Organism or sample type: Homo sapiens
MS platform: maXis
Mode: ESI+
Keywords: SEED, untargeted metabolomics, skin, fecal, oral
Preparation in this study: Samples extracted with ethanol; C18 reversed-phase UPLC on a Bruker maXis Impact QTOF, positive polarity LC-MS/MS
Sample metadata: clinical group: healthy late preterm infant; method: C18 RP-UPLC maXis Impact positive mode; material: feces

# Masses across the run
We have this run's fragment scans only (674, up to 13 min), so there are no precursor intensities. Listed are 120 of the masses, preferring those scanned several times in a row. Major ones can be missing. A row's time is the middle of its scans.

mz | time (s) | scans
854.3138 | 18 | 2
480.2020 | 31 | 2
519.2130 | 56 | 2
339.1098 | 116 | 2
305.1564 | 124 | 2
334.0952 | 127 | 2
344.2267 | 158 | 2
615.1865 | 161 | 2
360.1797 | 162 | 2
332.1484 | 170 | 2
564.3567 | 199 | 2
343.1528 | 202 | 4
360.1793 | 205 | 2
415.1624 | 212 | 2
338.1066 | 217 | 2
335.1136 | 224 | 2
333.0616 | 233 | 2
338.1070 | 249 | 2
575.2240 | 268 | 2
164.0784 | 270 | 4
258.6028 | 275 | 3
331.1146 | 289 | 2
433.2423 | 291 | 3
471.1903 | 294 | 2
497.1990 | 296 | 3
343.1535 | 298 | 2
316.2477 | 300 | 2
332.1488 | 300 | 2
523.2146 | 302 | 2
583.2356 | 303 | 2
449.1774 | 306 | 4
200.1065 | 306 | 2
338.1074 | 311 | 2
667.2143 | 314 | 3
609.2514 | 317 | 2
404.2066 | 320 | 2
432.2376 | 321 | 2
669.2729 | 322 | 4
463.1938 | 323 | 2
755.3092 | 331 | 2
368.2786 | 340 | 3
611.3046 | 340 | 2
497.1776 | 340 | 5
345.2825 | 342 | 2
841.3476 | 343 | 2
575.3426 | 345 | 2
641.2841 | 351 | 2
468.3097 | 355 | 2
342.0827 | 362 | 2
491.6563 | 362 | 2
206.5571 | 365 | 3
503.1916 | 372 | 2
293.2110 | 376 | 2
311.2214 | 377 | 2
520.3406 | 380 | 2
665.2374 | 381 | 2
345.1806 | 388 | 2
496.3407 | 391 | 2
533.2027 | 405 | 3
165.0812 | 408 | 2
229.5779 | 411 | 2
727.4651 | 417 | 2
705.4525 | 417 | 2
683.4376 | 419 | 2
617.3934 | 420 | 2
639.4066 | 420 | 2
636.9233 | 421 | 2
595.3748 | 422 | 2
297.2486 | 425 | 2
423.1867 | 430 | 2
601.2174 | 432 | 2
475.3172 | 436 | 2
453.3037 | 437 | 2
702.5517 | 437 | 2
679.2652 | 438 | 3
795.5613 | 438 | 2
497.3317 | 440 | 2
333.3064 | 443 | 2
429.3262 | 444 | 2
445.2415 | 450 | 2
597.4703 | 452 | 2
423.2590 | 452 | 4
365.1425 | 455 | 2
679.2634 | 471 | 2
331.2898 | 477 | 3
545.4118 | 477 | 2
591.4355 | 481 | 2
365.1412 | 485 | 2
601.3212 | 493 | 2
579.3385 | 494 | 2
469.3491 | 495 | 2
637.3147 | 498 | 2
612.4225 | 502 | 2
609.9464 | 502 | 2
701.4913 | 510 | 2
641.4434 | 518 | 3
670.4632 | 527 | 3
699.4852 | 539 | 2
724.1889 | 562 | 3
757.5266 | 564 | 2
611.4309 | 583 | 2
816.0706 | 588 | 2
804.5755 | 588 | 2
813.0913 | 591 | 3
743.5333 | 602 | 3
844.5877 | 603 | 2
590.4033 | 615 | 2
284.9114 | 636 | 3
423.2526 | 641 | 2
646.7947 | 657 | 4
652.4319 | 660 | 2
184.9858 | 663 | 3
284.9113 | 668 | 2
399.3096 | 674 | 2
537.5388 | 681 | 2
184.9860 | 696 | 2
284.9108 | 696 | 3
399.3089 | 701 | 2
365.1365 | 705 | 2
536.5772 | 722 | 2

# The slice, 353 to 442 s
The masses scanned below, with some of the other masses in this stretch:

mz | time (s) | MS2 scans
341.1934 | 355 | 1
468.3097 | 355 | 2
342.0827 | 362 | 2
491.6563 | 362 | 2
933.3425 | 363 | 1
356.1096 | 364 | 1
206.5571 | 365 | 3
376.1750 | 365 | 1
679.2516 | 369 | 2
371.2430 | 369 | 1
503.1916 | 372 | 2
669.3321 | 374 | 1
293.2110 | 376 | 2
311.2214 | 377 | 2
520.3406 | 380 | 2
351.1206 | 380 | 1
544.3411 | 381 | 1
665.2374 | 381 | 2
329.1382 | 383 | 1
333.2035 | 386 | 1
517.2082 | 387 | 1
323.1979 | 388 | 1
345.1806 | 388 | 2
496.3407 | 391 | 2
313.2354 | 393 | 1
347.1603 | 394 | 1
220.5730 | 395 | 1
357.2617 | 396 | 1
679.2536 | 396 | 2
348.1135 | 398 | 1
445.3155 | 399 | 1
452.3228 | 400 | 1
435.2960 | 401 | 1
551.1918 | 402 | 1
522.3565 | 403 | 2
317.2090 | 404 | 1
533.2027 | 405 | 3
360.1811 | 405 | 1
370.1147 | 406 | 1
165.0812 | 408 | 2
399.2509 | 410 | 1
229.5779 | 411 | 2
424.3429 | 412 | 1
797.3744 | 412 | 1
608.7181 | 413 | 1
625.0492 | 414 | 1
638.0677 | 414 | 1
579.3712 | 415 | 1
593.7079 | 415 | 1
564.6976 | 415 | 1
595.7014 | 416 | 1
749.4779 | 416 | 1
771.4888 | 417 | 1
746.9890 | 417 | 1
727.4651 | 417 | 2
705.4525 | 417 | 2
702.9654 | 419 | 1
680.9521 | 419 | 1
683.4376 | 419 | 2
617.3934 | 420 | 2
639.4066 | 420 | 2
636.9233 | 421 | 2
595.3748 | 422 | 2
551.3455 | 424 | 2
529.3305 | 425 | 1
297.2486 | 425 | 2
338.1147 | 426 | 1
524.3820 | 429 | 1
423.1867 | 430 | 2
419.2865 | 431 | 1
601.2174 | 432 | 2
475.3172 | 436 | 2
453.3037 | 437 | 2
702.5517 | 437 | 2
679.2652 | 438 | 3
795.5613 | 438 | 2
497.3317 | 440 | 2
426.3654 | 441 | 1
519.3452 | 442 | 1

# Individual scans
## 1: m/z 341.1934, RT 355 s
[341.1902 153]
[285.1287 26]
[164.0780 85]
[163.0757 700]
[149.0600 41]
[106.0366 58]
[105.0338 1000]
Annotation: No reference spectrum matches. Tentative formulas, best first: C13H29N2O8+, score 0.08.

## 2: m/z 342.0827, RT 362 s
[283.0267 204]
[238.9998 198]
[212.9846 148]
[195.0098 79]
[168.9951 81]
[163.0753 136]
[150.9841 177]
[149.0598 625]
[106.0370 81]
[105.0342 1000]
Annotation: Likely calcium adduct ion: CaC17H19N2OCl+.

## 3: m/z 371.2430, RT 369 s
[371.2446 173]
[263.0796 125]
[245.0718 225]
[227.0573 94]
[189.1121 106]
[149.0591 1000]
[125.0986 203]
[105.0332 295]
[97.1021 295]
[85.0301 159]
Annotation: Best ion formula, uncertain: C20H35O6+. This ion alone may not settle the call.
Assigned peaks:
  m/z 371.2446 C20H35O6+ precursor
  m/z 189.1121 C9H17O4+
  m/z 149.0591 C9H9O2+
  m/z 105.0332 C7H5O+
  m/z 97.1021 C7H13+
  m/z 85.0301 C4H5O2+

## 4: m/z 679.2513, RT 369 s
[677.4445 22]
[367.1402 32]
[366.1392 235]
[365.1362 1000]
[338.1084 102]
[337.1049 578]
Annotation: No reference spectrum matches. Tentative formulas, best first: C29H43O18+, score 0.08.

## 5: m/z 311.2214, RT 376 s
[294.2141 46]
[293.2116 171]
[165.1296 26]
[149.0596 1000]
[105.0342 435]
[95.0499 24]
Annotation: Likely formula C18H30O4 ([M+H]+, ion C18H31O4+).
Assigned peaks:
  m/z 293.2116 C18H29O3+
  m/z 149.0596 C9H9O2+
  m/z 105.0342 C7H5O+

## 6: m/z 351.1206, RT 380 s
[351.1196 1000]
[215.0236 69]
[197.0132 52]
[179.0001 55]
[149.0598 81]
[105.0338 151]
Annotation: Ion formula C21H19O5+; adduct and structure open. A better scan would help confirm this.
Assigned peaks:
  m/z 351.1196 C21H19O5+ precursor
  m/z 149.0598 C9H9O2+
  m/z 105.0338 C7H5O+

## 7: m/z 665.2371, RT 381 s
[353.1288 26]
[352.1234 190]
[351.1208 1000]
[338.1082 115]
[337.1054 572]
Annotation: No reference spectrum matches. Tentative formulas, best first: C39H37O10+, score 0.19.

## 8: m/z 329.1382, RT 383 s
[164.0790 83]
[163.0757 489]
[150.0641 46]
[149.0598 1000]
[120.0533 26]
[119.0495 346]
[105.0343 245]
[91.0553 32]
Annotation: Tentatively 2-(2-benzoyloxyethoxy)ethyl 4-methylbenzoate, Cc1ccc(C(=O)OCCOCCOC(=O)c2ccccc2)cc1 (C19H20O5, [M+H]+). Class: Benzene and substituted derivatives.
Chance of each structure for C19H20O5 [M+H]+:
  2-(2-benzoyloxyethoxy)ethyl 4-methylbenzoate, Cc1ccc(C(=O)OCCOCCOC(=O)c2ccccc2)cc1, p=62%
  none of these, p=38%
Assigned peaks:
  m/z 163.0757 C10H11O2+
  m/z 149.0598 C9H9O2+
  m/z 119.0495 C8H7O+
  m/z 105.0343 C7H5O+

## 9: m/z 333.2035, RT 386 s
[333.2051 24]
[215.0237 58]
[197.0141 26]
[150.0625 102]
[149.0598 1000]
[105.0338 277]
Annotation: Best ion formula, uncertain: C18H30NaO4+. This ion alone may not settle the call.
Assigned peaks:
  m/z 333.2051 C18H30NaO4+ precursor
  m/z 149.0598 C9H9O2+
  m/z 105.0338 C7H5O+

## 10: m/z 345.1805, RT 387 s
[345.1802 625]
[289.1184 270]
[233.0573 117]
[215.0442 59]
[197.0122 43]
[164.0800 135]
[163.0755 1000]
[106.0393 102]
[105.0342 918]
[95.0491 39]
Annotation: Likely formula C15H31O5P ([M+Na]+, ion C15H31NaO5P+). Class: Organic phosphonic acids and derivatives. A better scan would help confirm this.
Chance of each structure for C15H31O5P [M+Na]+:
  butyl 3-dibutoxyphosphorylpropanoate, CCCCOC(=O)CCP(=O)(OCCCC)OCCCC, p=33%
  butyl 2-dibutoxyphosphorylpropanoate, CCCCOC(=O)C(C)P(=O)(OCCCC)OCCCC, p=5%
  none of these, p=62%
Assigned peaks:
  m/z 345.1802 C15H31NaO5P+ precursor
  m/z 289.1184 C11H23NaO5P+
  m/z 233.0573 C7H15NaO5P+
  m/z 215.0442 C7H13NaO4P+
  m/z 163.0755 C10H11O2+
  m/z 105.0342 C7H5O+

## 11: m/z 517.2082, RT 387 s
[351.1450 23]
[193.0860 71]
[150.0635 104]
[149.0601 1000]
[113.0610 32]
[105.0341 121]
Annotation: Best ion formula, uncertain: C27H33O10+. This ion alone may not settle the call.
Assigned peaks:
  m/z 193.0860 C11H13O3+
  m/z 149.0601 C9H9O2+
  m/z 105.0341 C7H5O+

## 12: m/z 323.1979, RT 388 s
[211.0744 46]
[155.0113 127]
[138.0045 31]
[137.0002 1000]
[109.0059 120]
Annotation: Elutes with scan 10, and the two masses fit one molecule, C15H31O5P, as [M+Na]+ there and [M+H]+ here. Likely butyl 3-dibutoxyphosphorylpropanoate, CCCCOC(=O)CCP(=O)(OCCCC)OCCCC (C15H31O5P, [M+H]+). Class: Organic phosphonic acids and derivatives.
Chance of each structure for C15H31O5P [M+H]+:
  butyl 3-dibutoxyphosphorylpropanoate, CCCCOC(=O)CCP(=O)(OCCCC)OCCCC, p=72%
  none of these, p=28%
Assigned peaks:
  m/z 211.0744 C7H16O5P+
  m/z 137.0002 C3H6O4P+
  m/z 109.0059 C2H6O3P+

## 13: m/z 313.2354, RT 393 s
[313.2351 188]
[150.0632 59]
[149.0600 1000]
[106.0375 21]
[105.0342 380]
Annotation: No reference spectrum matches. Tentative formulas, best first: C18H33O4+, score 0.23.

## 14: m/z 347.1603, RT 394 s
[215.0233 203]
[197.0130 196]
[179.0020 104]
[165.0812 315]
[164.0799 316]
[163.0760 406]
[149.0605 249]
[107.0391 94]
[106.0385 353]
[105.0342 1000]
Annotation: Best ion formula, uncertain: C14H29NaO6P+. A better scan would help confirm this.
Assigned peaks:
  m/z 163.0760 C10H11O2+
  m/z 149.0605 C9H9O2+
  m/z 105.0342 C7H5O+

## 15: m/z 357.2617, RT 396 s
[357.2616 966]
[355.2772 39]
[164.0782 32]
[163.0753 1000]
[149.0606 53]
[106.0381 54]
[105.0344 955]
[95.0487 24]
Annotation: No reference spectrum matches. Tentative formulas, best first: C20H37O5+, score 0.45; C18H38NaO5+, score 0.08.

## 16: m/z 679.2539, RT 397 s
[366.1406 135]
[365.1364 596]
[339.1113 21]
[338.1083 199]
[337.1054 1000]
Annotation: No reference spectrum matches. Tentative formulas, best first: C40H39O10+, score 0.21.

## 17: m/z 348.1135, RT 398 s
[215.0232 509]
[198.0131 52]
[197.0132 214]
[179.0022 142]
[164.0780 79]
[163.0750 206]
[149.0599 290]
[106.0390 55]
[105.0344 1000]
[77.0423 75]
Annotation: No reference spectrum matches. No confident formula.

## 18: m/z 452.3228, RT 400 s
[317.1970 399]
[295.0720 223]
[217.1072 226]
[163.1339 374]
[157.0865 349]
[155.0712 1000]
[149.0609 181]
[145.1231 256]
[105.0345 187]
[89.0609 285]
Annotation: Tentatively Bis[2-(2-butoxyethoxy)ethyl] hexandioate, CCCCOCCOCCOC(=O)CCCCC(=O)OCCOCCOCCCC (C22H42O8, [M+NH4]+).
Chance of each structure for C22H42O8 [M+NH4]+:
  Bis[2-(2-butoxyethoxy)ethyl] hexandioate, CCCCOCCOCCOC(=O)CCCCC(=O)OCCOCCOCCCC, p=66%
  bis[2-[2-(2-methylpropoxy)ethoxy]ethyl] hexanedioate, CC(C)COCCOCCOC(=O)CCCCC(=O)OCCOCCOCC(C)C, p=5%
  none of these, p=29%
Assigned peaks:
  m/z 217.1072 C10H17O5+
  m/z 163.1339 C8H19O3+
  m/z 157.0865 C8H13O3+
  m/z 155.0712 C8H11O3+
  m/z 149.0609 C9H9O2+
  m/z 145.1231 C8H17O2+
  m/z 105.0345 C7H5O+
  m/z 89.0609 C4H9O2+

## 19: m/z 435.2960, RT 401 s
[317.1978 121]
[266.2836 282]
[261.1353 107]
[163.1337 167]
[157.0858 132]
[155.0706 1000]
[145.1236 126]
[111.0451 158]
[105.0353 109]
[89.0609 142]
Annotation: Appears at about the same time as scan 18, and together they fit one molecule, C22H42O8, as [M+NH4]+ there and [M+H]+ here. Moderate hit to Bis[2-(2-butoxyethoxy)ethyl] hexandioate, CCCCOCCOCCOC(=O)CCCCC(=O)OCCOCCOCCCC; C22H42O8 as [M+H]+. The formula is firmer than the structure.
Assigned peaks:
  m/z 317.1978 C16H29O6+
  m/z 261.1353 C12H21O6+
  m/z 163.1337 C8H19O3+
  m/z 157.0858 C8H13O3+
  m/z 155.0706 C8H11O3+
  m/z 145.1236 C8H17O2+
  m/z 111.0451 C6H7O2+
  m/z 89.0609 C4H9O2+

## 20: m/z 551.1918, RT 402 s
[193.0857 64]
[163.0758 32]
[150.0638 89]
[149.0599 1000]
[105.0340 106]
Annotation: Ion formula C30H31O10+; adduct and structure open. Class: Benzene and substituted derivatives. A better scan would help confirm this.
Assigned peaks:
  m/z 193.0857 C11H13O3+
  m/z 149.0599 C9H9O2+
  m/z 105.0340 C7H5O+

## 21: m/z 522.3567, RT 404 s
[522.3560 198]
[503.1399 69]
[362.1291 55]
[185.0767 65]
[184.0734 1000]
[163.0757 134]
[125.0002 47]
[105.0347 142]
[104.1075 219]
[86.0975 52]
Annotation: [M+H]+ of LPC 18:1, C26H52NO7P (rule-based lipid annotation).
Assigned peaks:
  m/z 522.3560 C26H53NO7P+ precursor
  m/z 184.0734 C5H15NO4P+
  m/z 163.0757 C10H11O2+
  m/z 125.0002 C2H6O4P+
  m/z 105.0347 C7H5O+
  m/z 104.1075 C5H14NO+
  m/z 86.0975 C5H12N+

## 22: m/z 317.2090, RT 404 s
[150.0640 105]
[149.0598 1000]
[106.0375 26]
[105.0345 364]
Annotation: Likely formula C18H30O3 ([M+Na]+, ion C18H30NaO3+). This ion alone may not settle the call.
Assigned peaks:
  m/z 149.0598 C9H9O2+
  m/z 105.0345 C7H5O+

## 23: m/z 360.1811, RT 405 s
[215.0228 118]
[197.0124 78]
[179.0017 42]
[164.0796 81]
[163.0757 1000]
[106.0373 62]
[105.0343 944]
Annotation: Tentatively Di(propylene glycol) dibenzoate, CC(COCC(C)OC(=O)c1ccccc1)OC(=O)c1ccccc1 (C20H22O5, [M+NH4]+). Class: Benzene and substituted derivatives.
Chance of each structure for C20H22O5 [M+NH4]+:
  Di(propylene glycol) dibenzoate, CC(COCC(C)OC(=O)c1ccccc1)OC(=O)c1ccccc1, p=62%
  2-(2-benzoyloxypropoxy)propyl benzoate, CC(COC(=O)c1ccccc1)OCC(C)OC(=O)c1ccccc1, p=14%
  2-(1-benzoyloxypropan-2-yloxy)propyl benzoate, CC(COC(=O)c1ccccc1)OC(C)COC(=O)c1ccccc1, p=6%
  3-(3-benzoyloxypropoxy)propyl benzoate, O=C(OCCCOCCCOC(=O)c1ccccc1)c1ccccc1, p=4%
  none of these, p=14%
Assigned peaks:
  m/z 163.0757 C10H11O2+
  m/z 105.0343 C7H5O+

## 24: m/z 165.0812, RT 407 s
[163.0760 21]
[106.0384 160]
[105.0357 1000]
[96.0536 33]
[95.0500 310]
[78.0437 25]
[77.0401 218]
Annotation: Best ion formula, uncertain: C10H11O2+. The selected precursor is its M+2 isotope peak.

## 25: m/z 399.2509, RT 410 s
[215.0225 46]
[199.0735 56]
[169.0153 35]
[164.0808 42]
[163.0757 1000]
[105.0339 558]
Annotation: Tentatively Tri(butoxyethyl)phosphate, CCCCOCCOP(=O)(OCCOCCCC)OCCOCCCC (C18H39O7P, [M+H]+). Class: Organic phosphoric acids and derivatives. A better scan would help confirm this.
Chance of each structure for C18H39O7P [M+H]+:
  Tri(butoxyethyl)phosphate, CCCCOCCOP(=O)(OCCOCCCC)OCCOCCCC, p=75%
  tris[1-(2-methylpropoxy)ethyl] phosphate, CC(C)COC(C)OP(=O)(OC(C)OCC(C)C)OC(C)OCC(C)C, p=3%
  tris[2-(2-methylpropoxy)ethyl] phosphate, CC(C)COCCOP(=O)(OCCOCC(C)C)OCCOCC(C)C, p=3%
  none of these, p=19%
Assigned peaks:
  m/z 163.0757 C10H11O2+
  m/z 105.0339 C7H5O+

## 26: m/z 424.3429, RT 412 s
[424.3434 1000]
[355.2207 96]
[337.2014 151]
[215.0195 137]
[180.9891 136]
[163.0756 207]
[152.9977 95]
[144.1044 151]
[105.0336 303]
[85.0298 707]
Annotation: Best ion formula, uncertain: C25H46NO4+. Class: Fatty Acyls.
Assigned peaks:
  m/z 424.3434 C25H46NO4+ precursor
  m/z 163.0756 C10H11O2+
  m/z 105.0336 C7H5O+
  m/z 85.0298 C4H5O2+

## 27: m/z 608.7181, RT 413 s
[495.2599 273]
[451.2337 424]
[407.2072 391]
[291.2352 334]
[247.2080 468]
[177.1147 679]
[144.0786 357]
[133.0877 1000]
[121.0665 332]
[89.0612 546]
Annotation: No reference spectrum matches. No confident formula. Fragments with one fitting formula: 89.0612 C4H9O2+.

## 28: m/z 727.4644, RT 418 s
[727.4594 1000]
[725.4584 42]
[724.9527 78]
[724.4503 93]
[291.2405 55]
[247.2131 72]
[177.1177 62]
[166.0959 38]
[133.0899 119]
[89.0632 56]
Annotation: Best ion formula, uncertain: C37H68NaO12+. This ion alone may not settle the call.

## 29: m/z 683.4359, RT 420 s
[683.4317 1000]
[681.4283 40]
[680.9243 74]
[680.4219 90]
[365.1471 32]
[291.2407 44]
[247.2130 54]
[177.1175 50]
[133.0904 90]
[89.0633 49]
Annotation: Best ion formula, uncertain: C35H64NaO11+. A better scan would help confirm this.

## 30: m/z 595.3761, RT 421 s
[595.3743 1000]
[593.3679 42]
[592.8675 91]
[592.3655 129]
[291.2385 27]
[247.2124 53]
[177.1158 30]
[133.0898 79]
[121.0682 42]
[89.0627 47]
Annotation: Best ion formula, uncertain: C31H56NaO9+. A better scan would help confirm this.

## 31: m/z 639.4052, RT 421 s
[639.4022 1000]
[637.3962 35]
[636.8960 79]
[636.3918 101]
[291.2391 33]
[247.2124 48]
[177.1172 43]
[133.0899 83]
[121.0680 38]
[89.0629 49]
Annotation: Best ion formula, uncertain: C33H60NaO10+. A better scan would help confirm this.

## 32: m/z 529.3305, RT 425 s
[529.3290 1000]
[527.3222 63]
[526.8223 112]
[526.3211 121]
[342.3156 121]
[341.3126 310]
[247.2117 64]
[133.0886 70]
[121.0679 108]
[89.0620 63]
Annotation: Best ion formula, uncertain: C26H51NaO7P+. This ion alone may not settle the call.

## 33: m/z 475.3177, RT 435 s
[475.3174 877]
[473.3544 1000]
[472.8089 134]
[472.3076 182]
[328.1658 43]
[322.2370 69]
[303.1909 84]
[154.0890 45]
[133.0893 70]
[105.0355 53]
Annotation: Best ion formula, uncertain: C27H43N2O5+. This spectrum alone may not be enough to confirm it. Much of the strong signal is not assigned to this ion.

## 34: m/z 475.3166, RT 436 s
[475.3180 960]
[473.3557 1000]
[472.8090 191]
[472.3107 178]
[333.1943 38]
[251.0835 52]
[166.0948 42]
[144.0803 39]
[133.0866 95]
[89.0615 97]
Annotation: Best ion formula, uncertain: C27H43N2O5+. This spectrum alone may not be enough to confirm it. Much of the strong signal is not assigned to this ion.

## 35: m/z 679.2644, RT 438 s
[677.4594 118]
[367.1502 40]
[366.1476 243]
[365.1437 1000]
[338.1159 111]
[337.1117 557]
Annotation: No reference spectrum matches. Tentative formulas, best first: C33H43O15+, score 0.30.

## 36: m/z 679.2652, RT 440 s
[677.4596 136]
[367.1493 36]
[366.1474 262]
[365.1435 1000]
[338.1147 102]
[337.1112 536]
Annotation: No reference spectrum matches. Tentative formulas, best first: C33H43O15+, score 0.15.

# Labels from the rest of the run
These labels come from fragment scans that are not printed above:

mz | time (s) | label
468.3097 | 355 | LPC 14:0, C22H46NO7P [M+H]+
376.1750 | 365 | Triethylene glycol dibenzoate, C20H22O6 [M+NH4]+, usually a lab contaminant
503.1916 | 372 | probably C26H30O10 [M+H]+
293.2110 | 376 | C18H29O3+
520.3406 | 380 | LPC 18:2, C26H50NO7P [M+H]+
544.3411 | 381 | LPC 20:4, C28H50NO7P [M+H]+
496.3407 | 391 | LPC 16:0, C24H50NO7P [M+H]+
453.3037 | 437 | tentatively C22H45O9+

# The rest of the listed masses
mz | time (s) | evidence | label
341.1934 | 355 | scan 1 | unlabelled
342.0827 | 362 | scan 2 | probably a calcium adduct ion
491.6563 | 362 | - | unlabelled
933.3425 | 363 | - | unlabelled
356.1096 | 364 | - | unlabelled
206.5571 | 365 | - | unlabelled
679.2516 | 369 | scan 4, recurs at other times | unlabelled (perhaps background, or a peak's tail)
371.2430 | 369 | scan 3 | tentatively C20H35O6+
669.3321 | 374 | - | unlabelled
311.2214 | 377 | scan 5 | probably C18H30O4 [M+H]+
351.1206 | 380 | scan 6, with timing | probably C21H19O5+, though it may just be [M+Na]+ of the molecule that gives 329.1382 (tentatively 2-(2-benzoyloxyethoxy)ethyl 4-methylbenzoate), usually a lab contaminant
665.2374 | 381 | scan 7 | unlabelled
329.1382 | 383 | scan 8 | tentatively 2-(2-benzoyloxyethoxy)ethyl 4-methylbenzoate, C19H20O5 [M+H]+, usually a lab contaminant
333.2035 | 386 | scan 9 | tentatively C18H30NaO4+
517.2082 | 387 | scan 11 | tentatively C27H33O10+
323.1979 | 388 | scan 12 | likely butyl 3-dibutoxyphosphorylpropanoate, C15H31O5P [M+H]+, usually a lab contaminant
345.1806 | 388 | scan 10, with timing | probably [M+Na]+ of the molecule that gives 323.1979 (likely butyl 3-dibutoxyphosphorylpropanoate), usually a lab contaminant
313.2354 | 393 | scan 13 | unlabelled
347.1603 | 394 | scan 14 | tentatively C14H29NaO6P+
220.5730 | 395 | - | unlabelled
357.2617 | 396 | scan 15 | unlabelled
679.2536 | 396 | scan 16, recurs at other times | unlabelled (perhaps background, or a peak's tail)
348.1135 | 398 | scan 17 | unlabelled
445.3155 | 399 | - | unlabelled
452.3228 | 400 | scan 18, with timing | probably [M+NH4]+ of the molecule that gives 435.2960 (tentatively Bis[2-(2-butoxyethoxy)ethyl] hexandioate or an isomer), usually a lab contaminant
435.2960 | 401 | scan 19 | tentatively Bis[2-(2-butoxyethoxy)ethyl] hexandioate or an isomer, C22H42O8 [M+H]+, usually a lab contaminant
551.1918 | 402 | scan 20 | probably C30H31O10+
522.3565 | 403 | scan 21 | LPC 18:1, C26H52NO7P [M+H]+
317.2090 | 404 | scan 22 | probably C18H30O3 [M+Na]+
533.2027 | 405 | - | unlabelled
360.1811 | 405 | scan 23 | tentatively Di(propylene glycol) dibenzoate, C20H22O5 [M+NH4]+, usually a lab contaminant
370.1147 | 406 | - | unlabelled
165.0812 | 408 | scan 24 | perhaps an isotope peak of C10H11O2+
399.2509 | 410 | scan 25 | tentatively Tri(butoxyethyl)phosphate, C18H39O7P [M+H]+, usually a lab contaminant
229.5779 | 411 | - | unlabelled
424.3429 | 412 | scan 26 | tentatively C25H46NO4+
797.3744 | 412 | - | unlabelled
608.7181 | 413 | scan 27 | unlabelled
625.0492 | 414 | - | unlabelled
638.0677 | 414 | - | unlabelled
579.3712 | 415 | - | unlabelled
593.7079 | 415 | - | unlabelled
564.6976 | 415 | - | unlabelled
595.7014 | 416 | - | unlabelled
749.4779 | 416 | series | likely an ethoxylated polymer, in a series with steps of C2H4O
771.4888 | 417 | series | likely an ethoxylated polymer, in a series with steps of C2H4O
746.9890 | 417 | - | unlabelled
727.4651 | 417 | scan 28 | tentatively C37H68NaO12+, in a PEG-type series, so probably a contaminant
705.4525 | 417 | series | likely an ethoxylated polymer, in a series with steps of C2H4O
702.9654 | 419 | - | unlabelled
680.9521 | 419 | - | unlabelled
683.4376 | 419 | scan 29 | tentatively C35H64NaO11+, in a PEG-type series, so probably a contaminant
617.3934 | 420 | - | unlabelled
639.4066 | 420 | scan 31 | tentatively C33H60NaO10+
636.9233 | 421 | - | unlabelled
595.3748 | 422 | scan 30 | tentatively C31H56NaO9+
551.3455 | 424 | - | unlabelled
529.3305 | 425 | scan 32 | tentatively C26H51NaO7P+
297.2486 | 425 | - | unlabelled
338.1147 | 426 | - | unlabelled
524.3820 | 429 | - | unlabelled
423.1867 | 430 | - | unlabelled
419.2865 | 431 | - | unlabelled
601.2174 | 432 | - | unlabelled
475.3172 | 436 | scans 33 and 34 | tentatively C27H43N2O5+ (the spectrum may be mixed)
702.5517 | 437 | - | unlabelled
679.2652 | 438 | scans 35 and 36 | unlabelled
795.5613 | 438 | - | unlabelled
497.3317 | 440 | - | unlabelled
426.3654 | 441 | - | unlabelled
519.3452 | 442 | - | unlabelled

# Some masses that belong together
- At 388 s, 2 masses probably come from one molecule, likely butyl 3-dibutoxyphosphorylpropanoate (C15H31O5P), usually a lab contaminant: 323.1979 [M+H]+ and 345.1806 [M+Na]+.
- At 401 s, 2 masses probably come from one molecule, tentatively Bis[2-(2-butoxyethoxy)ethyl] hexandioate or an isomer (C22H42O8), usually a lab contaminant: 435.2960 [M+H]+ and 452.3228 [M+NH4]+.